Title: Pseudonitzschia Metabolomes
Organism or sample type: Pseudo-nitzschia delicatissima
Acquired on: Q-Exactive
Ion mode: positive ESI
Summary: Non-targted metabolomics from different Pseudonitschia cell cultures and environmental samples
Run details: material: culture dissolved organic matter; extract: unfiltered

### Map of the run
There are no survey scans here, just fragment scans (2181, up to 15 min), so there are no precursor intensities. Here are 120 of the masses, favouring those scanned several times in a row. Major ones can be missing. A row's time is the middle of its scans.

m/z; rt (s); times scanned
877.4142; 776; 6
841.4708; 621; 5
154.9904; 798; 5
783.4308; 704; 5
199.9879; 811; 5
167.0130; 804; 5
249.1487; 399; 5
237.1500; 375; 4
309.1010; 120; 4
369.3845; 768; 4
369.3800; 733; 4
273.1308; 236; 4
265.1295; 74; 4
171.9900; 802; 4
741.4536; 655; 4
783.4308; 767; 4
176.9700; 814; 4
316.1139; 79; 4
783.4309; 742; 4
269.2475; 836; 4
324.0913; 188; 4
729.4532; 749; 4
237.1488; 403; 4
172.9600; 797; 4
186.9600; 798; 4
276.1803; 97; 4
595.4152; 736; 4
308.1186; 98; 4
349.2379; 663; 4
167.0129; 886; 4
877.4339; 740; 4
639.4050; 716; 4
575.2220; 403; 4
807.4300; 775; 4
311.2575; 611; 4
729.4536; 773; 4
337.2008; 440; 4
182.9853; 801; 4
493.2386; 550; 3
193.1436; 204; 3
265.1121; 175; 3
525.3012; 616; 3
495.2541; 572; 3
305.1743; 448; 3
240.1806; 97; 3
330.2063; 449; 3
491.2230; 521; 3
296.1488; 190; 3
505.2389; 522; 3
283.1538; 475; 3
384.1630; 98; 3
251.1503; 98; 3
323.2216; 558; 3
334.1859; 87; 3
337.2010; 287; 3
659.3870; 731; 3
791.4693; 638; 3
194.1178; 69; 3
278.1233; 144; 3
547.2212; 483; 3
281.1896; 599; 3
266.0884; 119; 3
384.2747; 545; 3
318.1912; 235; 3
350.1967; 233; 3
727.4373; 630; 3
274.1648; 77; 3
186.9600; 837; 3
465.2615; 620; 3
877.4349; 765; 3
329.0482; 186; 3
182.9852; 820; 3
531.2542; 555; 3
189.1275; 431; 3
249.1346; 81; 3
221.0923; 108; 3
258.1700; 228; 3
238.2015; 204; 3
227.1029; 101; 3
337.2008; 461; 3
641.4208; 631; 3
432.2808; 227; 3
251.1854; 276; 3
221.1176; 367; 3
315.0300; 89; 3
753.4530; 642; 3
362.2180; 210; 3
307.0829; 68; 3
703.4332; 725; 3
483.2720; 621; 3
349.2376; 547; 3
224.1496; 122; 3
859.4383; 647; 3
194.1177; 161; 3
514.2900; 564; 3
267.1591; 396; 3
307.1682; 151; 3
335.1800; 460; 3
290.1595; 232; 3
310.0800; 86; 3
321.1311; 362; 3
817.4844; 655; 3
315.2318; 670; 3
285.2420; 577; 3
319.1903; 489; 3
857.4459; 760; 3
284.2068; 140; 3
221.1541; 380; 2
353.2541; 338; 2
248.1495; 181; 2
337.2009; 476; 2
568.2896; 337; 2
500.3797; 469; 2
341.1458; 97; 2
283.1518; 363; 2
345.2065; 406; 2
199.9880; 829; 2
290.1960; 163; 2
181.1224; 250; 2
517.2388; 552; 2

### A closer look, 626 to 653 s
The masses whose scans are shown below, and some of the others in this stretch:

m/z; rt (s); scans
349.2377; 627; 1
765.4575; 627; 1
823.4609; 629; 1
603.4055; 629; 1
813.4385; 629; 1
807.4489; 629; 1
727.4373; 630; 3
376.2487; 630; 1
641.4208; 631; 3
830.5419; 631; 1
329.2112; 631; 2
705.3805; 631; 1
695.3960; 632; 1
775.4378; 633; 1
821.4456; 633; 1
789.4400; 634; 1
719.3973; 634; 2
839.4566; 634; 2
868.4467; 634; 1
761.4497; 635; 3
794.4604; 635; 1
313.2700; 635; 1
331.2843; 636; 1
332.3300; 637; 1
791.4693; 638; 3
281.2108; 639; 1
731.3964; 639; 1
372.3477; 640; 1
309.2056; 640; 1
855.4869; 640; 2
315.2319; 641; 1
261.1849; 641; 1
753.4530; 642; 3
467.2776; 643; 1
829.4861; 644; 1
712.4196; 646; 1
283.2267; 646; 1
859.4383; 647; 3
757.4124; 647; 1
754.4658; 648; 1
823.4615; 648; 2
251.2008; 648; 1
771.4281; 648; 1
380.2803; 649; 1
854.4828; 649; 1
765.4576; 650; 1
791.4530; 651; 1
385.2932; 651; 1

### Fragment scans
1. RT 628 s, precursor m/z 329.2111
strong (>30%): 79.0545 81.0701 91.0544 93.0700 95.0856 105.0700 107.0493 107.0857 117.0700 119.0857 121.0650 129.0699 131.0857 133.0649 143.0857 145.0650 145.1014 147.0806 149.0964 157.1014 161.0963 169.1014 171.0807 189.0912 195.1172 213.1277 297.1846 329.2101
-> The ion is C21H29O3+.
Assigned peaks:
- 329.2101 C21H29O3+ (precursor)
- 297.1846 C20H25O2+
- 213.1277 C15H17O+
- 195.1172 C15H15+
- 189.0912 C12H13O2+
- 171.0807 C12H11O+
- 169.1014 C13H13+
- 161.0963 C11H13O+
- 157.1014 C12H13+
- 149.0964 C10H13O+
- 147.0806 C10H11O+
- 145.1014 C11H13+
- 145.0650 C10H9O+
- 143.0857 C11H11+
- 133.0649 C9H9O+
- 131.0857 C10H11+
- 129.0699 C10H9+
- 121.0650 C8H9O+
- 119.0857 C9H11+
- 117.0700 C9H9+
- 107.0857 C8H11+
- 107.0493 C7H7O+
- 105.0700 C8H9+
- 95.0856 C7H11+
- 93.0700 C7H9+
- 91.0544 C7H7+
- 81.0701 C6H9+
- 79.0545 C6H7+

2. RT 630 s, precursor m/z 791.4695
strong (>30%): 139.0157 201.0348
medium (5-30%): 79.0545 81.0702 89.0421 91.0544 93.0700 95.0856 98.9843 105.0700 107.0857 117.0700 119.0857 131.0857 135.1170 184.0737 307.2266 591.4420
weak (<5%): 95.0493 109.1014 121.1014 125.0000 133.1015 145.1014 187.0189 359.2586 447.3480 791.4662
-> Low-mass fragments fit 135.1170 C10H15+, 131.0857 C10H11+, 119.0857 C9H11+, 117.0700 C9H9+, 107.0857 C8H11+, 105.0700 C8H9+, 95.0856 C7H11+, 93.0700 C7H9+, 91.0544 C7H7+, 81.0702 C6H9+, 79.0545 C6H7+.

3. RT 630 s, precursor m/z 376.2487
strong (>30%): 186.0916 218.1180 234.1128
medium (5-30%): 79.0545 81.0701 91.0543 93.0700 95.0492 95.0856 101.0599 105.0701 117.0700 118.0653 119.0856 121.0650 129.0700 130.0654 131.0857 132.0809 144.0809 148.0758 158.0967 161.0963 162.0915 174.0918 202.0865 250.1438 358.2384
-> The ion is C22H34NO4+.
Assigned peaks:
- 358.2384 C22H32NO3+
- 250.1438 C14H20NO3+
- 234.1128 C13H16NO3+
- 218.1180 C13H16NO2+
- 202.0865 C12H12NO2+
- 186.0916 C12H12NO+
- 174.0918 C11H12NO+
- 162.0915 C10H12NO+
- 161.0963 C11H13O+
- 158.0967 C11H12N+
- 148.0758 C9H10NO+
- 144.0809 C10H10N+
- 132.0809 C9H10N+
- 131.0857 C10H11+
- 130.0654 C9H8N+
- 129.0700 C10H9+
- 121.0650 C8H9O+
- 119.0856 C9H11+
- 118.0653 C8H8N+
- 117.0700 C9H9+
- 105.0701 C8H9+
- 101.0599 C5H9O2+
- 95.0856 C7H11+
- 95.0492 C6H7O+
- 93.0700 C7H9+
- 91.0543 C7H7+
- 81.0701 C6H9+
- 79.0545 C6H7+

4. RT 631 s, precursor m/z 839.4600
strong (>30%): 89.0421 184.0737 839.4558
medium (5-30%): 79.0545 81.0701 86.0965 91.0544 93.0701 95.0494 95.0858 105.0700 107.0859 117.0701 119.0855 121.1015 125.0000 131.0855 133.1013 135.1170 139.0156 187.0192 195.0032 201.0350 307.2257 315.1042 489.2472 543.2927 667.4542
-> Low-mass fragments fit 135.1170 C10H15+, 133.1013 C10H13+, 131.0855 C10H11+, 121.1015 C9H13+, 119.0855 C9H11+, 117.0701 C9H9+, 107.0859 C8H11+, 105.0700 C8H9+, 95.0858 C7H11+, 95.0494 C6H7O+, 93.0701 C7H9+, 91.0544 C7H7+, 86.0965 C5H12N+, 81.0701 C6H9+, 79.0545 C6H7+. Often a marker: 91.0544 (benzyl or tropylium); isomers are possible.

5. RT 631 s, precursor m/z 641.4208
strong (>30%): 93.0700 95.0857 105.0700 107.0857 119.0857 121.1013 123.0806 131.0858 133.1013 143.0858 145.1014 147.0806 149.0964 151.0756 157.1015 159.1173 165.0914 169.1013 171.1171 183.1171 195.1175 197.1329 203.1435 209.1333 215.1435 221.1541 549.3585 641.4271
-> Ranked ion formulas (unconfirmed): C42H57O5+, score 0.74. Top candidate: [M+H]+ of C42H56O5. Assuming C42H57O5+: assigned product ions: 549.3585 C35H49O5+, 221.1541 C14H21O2+, 215.1435 C15H19O+, 209.1333 C16H17+, 203.1435 C14H19O+, 197.1329 C15H17+, 195.1175 C15H15+, 183.1171 C14H15+, 171.1171 C13H15+, 169.1013 C13H13+, 165.0914 C10H13O2+, 159.1173 C12H15+, 157.1015 C12H13+, 151.0756 C9H11O2+, 149.0964 C10H13O+, 147.0806 C10H11O+, 145.1014 C11H13+, 143.0858 C11H11+, 133.1013 C10H13+, 131.0858 C10H11+, 123.0806 C8H11O+, 121.1013 C9H13+, 119.0857 C9H11+, 107.0857 C8H11+, 105.0700 C8H9+, 95.0857 C7H11+, 93.0700 C7H9+.

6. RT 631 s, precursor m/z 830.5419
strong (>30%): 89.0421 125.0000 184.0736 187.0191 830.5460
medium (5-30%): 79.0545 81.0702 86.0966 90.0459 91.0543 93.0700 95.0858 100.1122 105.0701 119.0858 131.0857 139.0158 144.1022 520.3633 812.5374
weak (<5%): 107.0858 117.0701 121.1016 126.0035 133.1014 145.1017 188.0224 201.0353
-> Low-mass fragments fit 144.1022 C7H14NO2+, 131.0857 C10H11+, 119.0858 C9H11+, 105.0701 C8H9+, 100.1122 C6H14N+, 95.0858 C7H11+, 93.0700 C7H9+, 91.0543 C7H7+, 86.0966 C5H12N+, 81.0702 C6H9+, 79.0545 C6H7+.

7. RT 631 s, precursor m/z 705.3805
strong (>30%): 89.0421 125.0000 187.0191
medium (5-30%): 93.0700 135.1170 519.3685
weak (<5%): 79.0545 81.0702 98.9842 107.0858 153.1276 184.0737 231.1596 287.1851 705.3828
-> Low-mass fragments fit 135.1170 C10H15+, 93.0700 C7H9+.

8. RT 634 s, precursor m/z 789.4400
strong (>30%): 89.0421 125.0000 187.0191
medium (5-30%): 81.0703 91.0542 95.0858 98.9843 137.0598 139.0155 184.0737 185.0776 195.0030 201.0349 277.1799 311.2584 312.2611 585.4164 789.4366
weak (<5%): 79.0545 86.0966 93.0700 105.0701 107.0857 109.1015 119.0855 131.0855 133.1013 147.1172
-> Low-mass fragments fit 95.0858 C7H11+, 91.0542 C7H7+, 81.0703 C6H9+.

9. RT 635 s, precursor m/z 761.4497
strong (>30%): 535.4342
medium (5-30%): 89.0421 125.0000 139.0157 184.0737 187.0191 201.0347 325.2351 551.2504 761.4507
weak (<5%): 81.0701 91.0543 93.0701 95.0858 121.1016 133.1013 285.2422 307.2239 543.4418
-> Probably SQDG 28:0, C37H70O12S, as [M+Na]+.
Assigned peaks:
- 761.4507 C37H70NaO12S+ (precursor)
- 551.2504 C23H44NaO11S+
- 543.4418 C35H59O4+
- 535.4342 C31H60NaO5+
- 325.2351 C17H34NaO4+
- 285.2422 C17H33O3+
- 89.0421 C4H9S+

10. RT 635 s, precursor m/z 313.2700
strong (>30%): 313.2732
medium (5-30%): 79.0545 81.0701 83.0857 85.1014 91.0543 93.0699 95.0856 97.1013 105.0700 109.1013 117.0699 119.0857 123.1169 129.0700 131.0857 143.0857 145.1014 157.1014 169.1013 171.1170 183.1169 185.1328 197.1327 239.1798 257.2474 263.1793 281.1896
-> Low-mass fragments fit 109.1013 C8H13+, 105.0700 C8H9+, 97.1013 C7H13+, 95.0856 C7H11+, 93.0699 C7H9+, 91.0543 C7H7+, 85.1014 C6H13+, 83.0857 C6H11+, 81.0701 C6H9+, 79.0545 C6H7+. Often a marker: 91.0543 (benzyl or tropylium); isomers are possible.

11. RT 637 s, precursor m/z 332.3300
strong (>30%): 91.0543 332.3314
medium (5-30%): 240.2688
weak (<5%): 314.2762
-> Benzyl-dimethyl-tetradecylammonium, CCCCCCCCCCCCCC[N+](C)(C)Cc1ccccc1 or a close isomer (C23H42N, [M]+). Likely class: Benzene and substituted derivatives.
Assigned peaks:
- 332.3314 C23H42N+ (precursor)
- 240.2688 C16H34N+
- 91.0543 C7H7+

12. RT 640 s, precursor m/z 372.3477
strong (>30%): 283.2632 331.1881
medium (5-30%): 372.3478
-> The ion is C22H46NO3+.
Assigned peaks:
- 372.3478 C22H46NO3+ (precursor)
- 283.2632 C18H35O2+

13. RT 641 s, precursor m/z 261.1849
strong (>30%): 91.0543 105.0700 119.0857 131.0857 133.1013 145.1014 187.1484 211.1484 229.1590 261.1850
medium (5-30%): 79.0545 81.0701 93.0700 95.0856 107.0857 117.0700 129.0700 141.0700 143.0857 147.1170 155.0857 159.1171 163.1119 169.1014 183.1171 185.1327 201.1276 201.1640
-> The ion is C17H25O2+.
Assigned peaks:
- 261.1850 C17H25O2+ (precursor)
- 229.1590 C16H21O+
- 211.1484 C16H19+
- 201.1640 C15H21+
- 201.1276 C14H17O+
- 187.1484 C14H19+
- 185.1327 C14H17+
- 183.1171 C14H15+
- 163.1119 C11H15O+
- 159.1171 C12H15+
- 147.1170 C11H15+
- 145.1014 C11H13+
- 143.0857 C11H11+
- 141.0700 C11H9+
- 133.1013 C10H13+
- 131.0857 C10H11+
- 129.0700 C10H9+
- 119.0857 C9H11+
- 117.0700 C9H9+
- 107.0857 C8H11+
- 105.0700 C8H9+
- 95.0856 C7H11+
- 93.0700 C7H9+
- 91.0543 C7H7+
- 81.0701 C6H9+
- 79.0545 C6H7+

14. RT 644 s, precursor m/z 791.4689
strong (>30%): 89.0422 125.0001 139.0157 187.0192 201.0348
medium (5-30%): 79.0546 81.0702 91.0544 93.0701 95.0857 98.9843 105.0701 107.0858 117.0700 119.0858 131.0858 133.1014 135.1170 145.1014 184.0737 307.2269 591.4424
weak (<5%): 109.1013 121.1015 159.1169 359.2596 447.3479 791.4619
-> Low-mass fragments fit 145.1014 C11H13+, 135.1170 C10H15+, 133.1014 C10H13+, 131.0858 C10H11+, 119.0858 C9H11+, 117.0700 C9H9+, 107.0858 C8H11+, 105.0701 C8H9+, 95.0857 C7H11+, 93.0701 C7H9+, 91.0544 C7H7+, 81.0702 C6H9+, 79.0546 C6H7+. Often a marker: 91.0544 (benzyl or tropylium); isomers are possible.

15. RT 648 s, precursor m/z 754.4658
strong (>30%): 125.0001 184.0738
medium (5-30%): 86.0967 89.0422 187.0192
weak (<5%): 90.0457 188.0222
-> A weak lead: PC 32:6;O2, C40H68NO10P, [M+H]+.
Assigned peaks:
- 184.0738 C5H15NO4P+
- 125.0001 C2H6O4P+
- 86.0967 C5H12N+

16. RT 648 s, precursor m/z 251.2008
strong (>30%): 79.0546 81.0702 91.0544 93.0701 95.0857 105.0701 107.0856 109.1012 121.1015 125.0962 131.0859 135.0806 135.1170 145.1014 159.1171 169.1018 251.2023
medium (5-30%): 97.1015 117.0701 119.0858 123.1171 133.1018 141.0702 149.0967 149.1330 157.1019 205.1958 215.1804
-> The ion is C16H27O2+.
Assigned peaks:
- 251.2023 C16H27O2+ (precursor)
- 215.1804 C16H23+
- 205.1958 C15H25+
- 149.1330 C11H17+
- 149.0967 C10H13O+
- 135.1170 C10H15+
- 135.0806 C9H11O+
- 133.1018 C10H13+
- 131.0859 C10H11+
- 125.0962 C8H13O+
- 123.1171 C9H15+
- 121.1015 C9H13+
- 119.0858 C9H11+
- 117.0701 C9H9+
- 109.1012 C8H13+
- 107.0856 C8H11+
- 105.0701 C8H9+
- 97.1015 C7H13+
- 95.0857 C7H11+
- 93.0701 C7H9+
- 91.0544 C7H7+
- 81.0702 C6H9+
- 79.0546 C6H7+

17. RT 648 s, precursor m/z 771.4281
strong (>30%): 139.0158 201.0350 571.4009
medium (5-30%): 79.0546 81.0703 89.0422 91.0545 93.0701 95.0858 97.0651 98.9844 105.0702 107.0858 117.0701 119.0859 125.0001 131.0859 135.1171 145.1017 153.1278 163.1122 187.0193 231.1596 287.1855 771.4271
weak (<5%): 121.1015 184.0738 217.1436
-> Low-mass fragments fit 163.1122 C11H15O+, 153.1278 C10H17O+, 145.1017 C11H13+, 135.1171 C10H15+, 131.0859 C10H11+, 119.0859 C9H11+, 117.0701 C9H9+, 107.0858 C8H11+, 105.0702 C8H9+, 97.0651 C6H9O+, 95.0858 C7H11+, 93.0701 C7H9+, 91.0545 C7H7+, 81.0703 C6H9+, 79.0546 C6H7+.

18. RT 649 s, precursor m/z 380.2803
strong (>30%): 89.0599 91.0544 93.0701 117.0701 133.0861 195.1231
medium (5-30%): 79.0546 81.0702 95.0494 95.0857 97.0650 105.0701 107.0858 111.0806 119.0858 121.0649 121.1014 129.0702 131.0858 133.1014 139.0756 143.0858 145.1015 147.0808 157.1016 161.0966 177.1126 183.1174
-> C22H38NO4+; most likely C22H34O4 as [M+NH4]+. No structure assigned.
Assigned peaks:
- 183.1174 C14H15+
- 161.0966 C11H13O+
- 157.1016 C12H13+
- 147.0808 C10H11O+
- 145.1015 C11H13+
- 143.0858 C11H11+
- 139.0756 C8H11O2+
- 133.1014 C10H13+
- 131.0858 C10H11+
- 129.0702 C10H9+
- 121.1014 C9H13+
- 121.0649 C8H9O+
- 119.0858 C9H11+
- 117.0701 C9H9+
- 111.0806 C7H11O+
- 107.0858 C8H11+
- 105.0701 C8H9+
- 97.0650 C6H9O+
- 95.0857 C7H11+
- 95.0494 C6H7O+
- 93.0701 C7H9+
- 91.0544 C7H7+
- 81.0702 C6H9+
- 79.0546 C6H7+

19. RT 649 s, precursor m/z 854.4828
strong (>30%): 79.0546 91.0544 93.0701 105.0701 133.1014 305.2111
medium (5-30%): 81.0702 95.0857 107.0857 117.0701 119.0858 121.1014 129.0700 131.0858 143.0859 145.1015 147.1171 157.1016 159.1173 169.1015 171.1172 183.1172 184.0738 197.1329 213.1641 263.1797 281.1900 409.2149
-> Low-mass fragments fit 171.1172 C13H15+, 169.1015 C13H13+, 159.1173 C12H15+, 157.1016 C12H13+, 147.1171 C11H15+, 145.1015 C11H13+, 143.0859 C11H11+, 133.1014 C10H13+, 131.0858 C10H11+, 129.0700 C10H9+, 121.1014 C9H13+, 119.0858 C9H11+, 117.0701 C9H9+, 107.0857 C8H11+, 105.0701 C8H9+, 95.0857 C7H11+, 93.0701 C7H9+, 91.0544 C7H7+, 81.0702 C6H9+, 79.0546 C6H7+. Often a marker: 91.0544 (benzyl or tropylium); isomers are possible.

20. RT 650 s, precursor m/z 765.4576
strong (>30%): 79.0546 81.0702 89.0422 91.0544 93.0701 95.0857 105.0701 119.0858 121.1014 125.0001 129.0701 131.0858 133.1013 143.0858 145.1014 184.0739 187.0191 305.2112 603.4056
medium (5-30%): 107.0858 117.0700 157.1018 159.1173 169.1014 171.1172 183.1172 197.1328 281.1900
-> Mass differences fit C6H10O5 to 603.4056. Low-mass fragments fit 171.1172 C13H15+, 169.1014 C13H13+, 159.1173 C12H15+, 157.1018 C12H13+, 145.1014 C11H13+, 143.0858 C11H11+, 133.1013 C10H13+, 131.0858 C10H11+, 129.0701 C10H9+, 121.1014 C9H13+, 119.0858 C9H11+, 117.0700 C9H9+, 107.0858 C8H11+, 105.0701 C8H9+, 95.0857 C7H11+, 93.0701 C7H9+, 91.0544 C7H7+, 81.0702 C6H9+, 79.0546 C6H7+. Often a marker: 91.0544 (benzyl or tropylium); isomers are possible.

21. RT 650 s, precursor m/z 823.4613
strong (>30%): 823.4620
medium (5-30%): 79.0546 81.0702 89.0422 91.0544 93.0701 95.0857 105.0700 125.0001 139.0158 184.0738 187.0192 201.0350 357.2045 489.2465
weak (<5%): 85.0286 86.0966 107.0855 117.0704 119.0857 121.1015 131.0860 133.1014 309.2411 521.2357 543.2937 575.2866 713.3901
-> Low-mass fragments fit 133.1014 C10H13+, 131.0860 C10H11+, 121.1015 C9H13+, 119.0857 C9H11+, 117.0704 C9H9+, 107.0855 C8H11+, 105.0700 C8H9+, 95.0857 C7H11+, 93.0701 C7H9+, 91.0544 C7H7+, 86.0966 C5H12N+, 85.0286 C4H5O2+, 81.0702 C6H9+, 79.0546 C6H7+. Often a marker: 91.0544 (benzyl or tropylium); isomers are possible.

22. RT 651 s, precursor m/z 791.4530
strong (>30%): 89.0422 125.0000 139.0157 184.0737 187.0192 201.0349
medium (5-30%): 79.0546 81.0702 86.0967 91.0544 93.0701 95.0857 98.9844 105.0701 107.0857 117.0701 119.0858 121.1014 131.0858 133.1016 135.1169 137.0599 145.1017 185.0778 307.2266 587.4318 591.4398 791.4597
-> Low-mass fragments fit 145.1017 C11H13+, 137.0599 C8H9O2+, 135.1169 C10H15+, 133.1016 C10H13+, 131.0858 C10H11+, 121.1014 C9H13+, 119.0858 C9H11+, 117.0701 C9H9+, 107.0857 C8H11+, 105.0701 C8H9+, 95.0857 C7H11+, 93.0701 C7H9+, 91.0544 C7H7+, 86.0967 C5H12N+, 81.0702 C6H9+, 79.0546 C6H7+. Often a marker: 91.0544 (benzyl or tropylium); isomers are possible.

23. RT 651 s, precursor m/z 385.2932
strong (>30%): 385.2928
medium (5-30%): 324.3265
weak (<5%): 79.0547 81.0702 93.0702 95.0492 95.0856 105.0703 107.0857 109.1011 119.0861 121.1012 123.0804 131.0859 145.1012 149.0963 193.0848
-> The ion is C20H42NaO5+. This ion alone may not settle the call.

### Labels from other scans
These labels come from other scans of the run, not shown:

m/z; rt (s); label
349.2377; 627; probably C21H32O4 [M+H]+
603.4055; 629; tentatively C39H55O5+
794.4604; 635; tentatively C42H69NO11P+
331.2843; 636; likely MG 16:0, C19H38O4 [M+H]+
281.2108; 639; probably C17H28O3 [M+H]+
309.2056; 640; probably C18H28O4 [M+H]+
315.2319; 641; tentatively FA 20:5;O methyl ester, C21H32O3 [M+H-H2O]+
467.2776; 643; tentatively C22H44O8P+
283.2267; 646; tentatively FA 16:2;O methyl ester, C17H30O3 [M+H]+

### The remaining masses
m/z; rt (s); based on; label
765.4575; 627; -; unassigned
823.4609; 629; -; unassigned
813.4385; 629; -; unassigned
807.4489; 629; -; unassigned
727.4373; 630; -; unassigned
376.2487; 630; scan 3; C22H34NO4+
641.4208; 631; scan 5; unassigned
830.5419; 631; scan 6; unassigned
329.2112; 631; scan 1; C21H29O3+
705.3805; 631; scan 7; unassigned
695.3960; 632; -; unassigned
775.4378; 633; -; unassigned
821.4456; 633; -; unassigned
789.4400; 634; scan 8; unassigned
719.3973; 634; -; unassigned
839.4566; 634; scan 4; unassigned
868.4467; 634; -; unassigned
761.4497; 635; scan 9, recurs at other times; likely SQDG 28:0, C37H70O12S [M+Na]+ (perhaps background, or a peak's tail)
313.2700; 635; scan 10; unassigned
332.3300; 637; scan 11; Benzyl-dimethyl-tetradecylammonium or an isomer, C23H42N [M]+, usually a lab contaminant
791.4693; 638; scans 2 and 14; unassigned
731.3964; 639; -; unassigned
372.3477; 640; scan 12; C22H46NO3+
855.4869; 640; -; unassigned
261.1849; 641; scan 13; C17H25O2+
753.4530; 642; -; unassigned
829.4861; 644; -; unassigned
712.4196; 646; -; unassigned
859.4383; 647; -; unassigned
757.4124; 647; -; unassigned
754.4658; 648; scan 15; tentatively PC 32:6;O2, C40H68NO10P [M+H]+
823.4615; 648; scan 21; unassigned
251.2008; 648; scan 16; C16H27O2+
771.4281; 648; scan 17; unassigned
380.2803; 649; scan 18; probably C22H34O4 [M+NH4]+
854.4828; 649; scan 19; unassigned
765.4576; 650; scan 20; unassigned
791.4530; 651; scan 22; unassigned
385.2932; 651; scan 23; probably C20H42NaO5+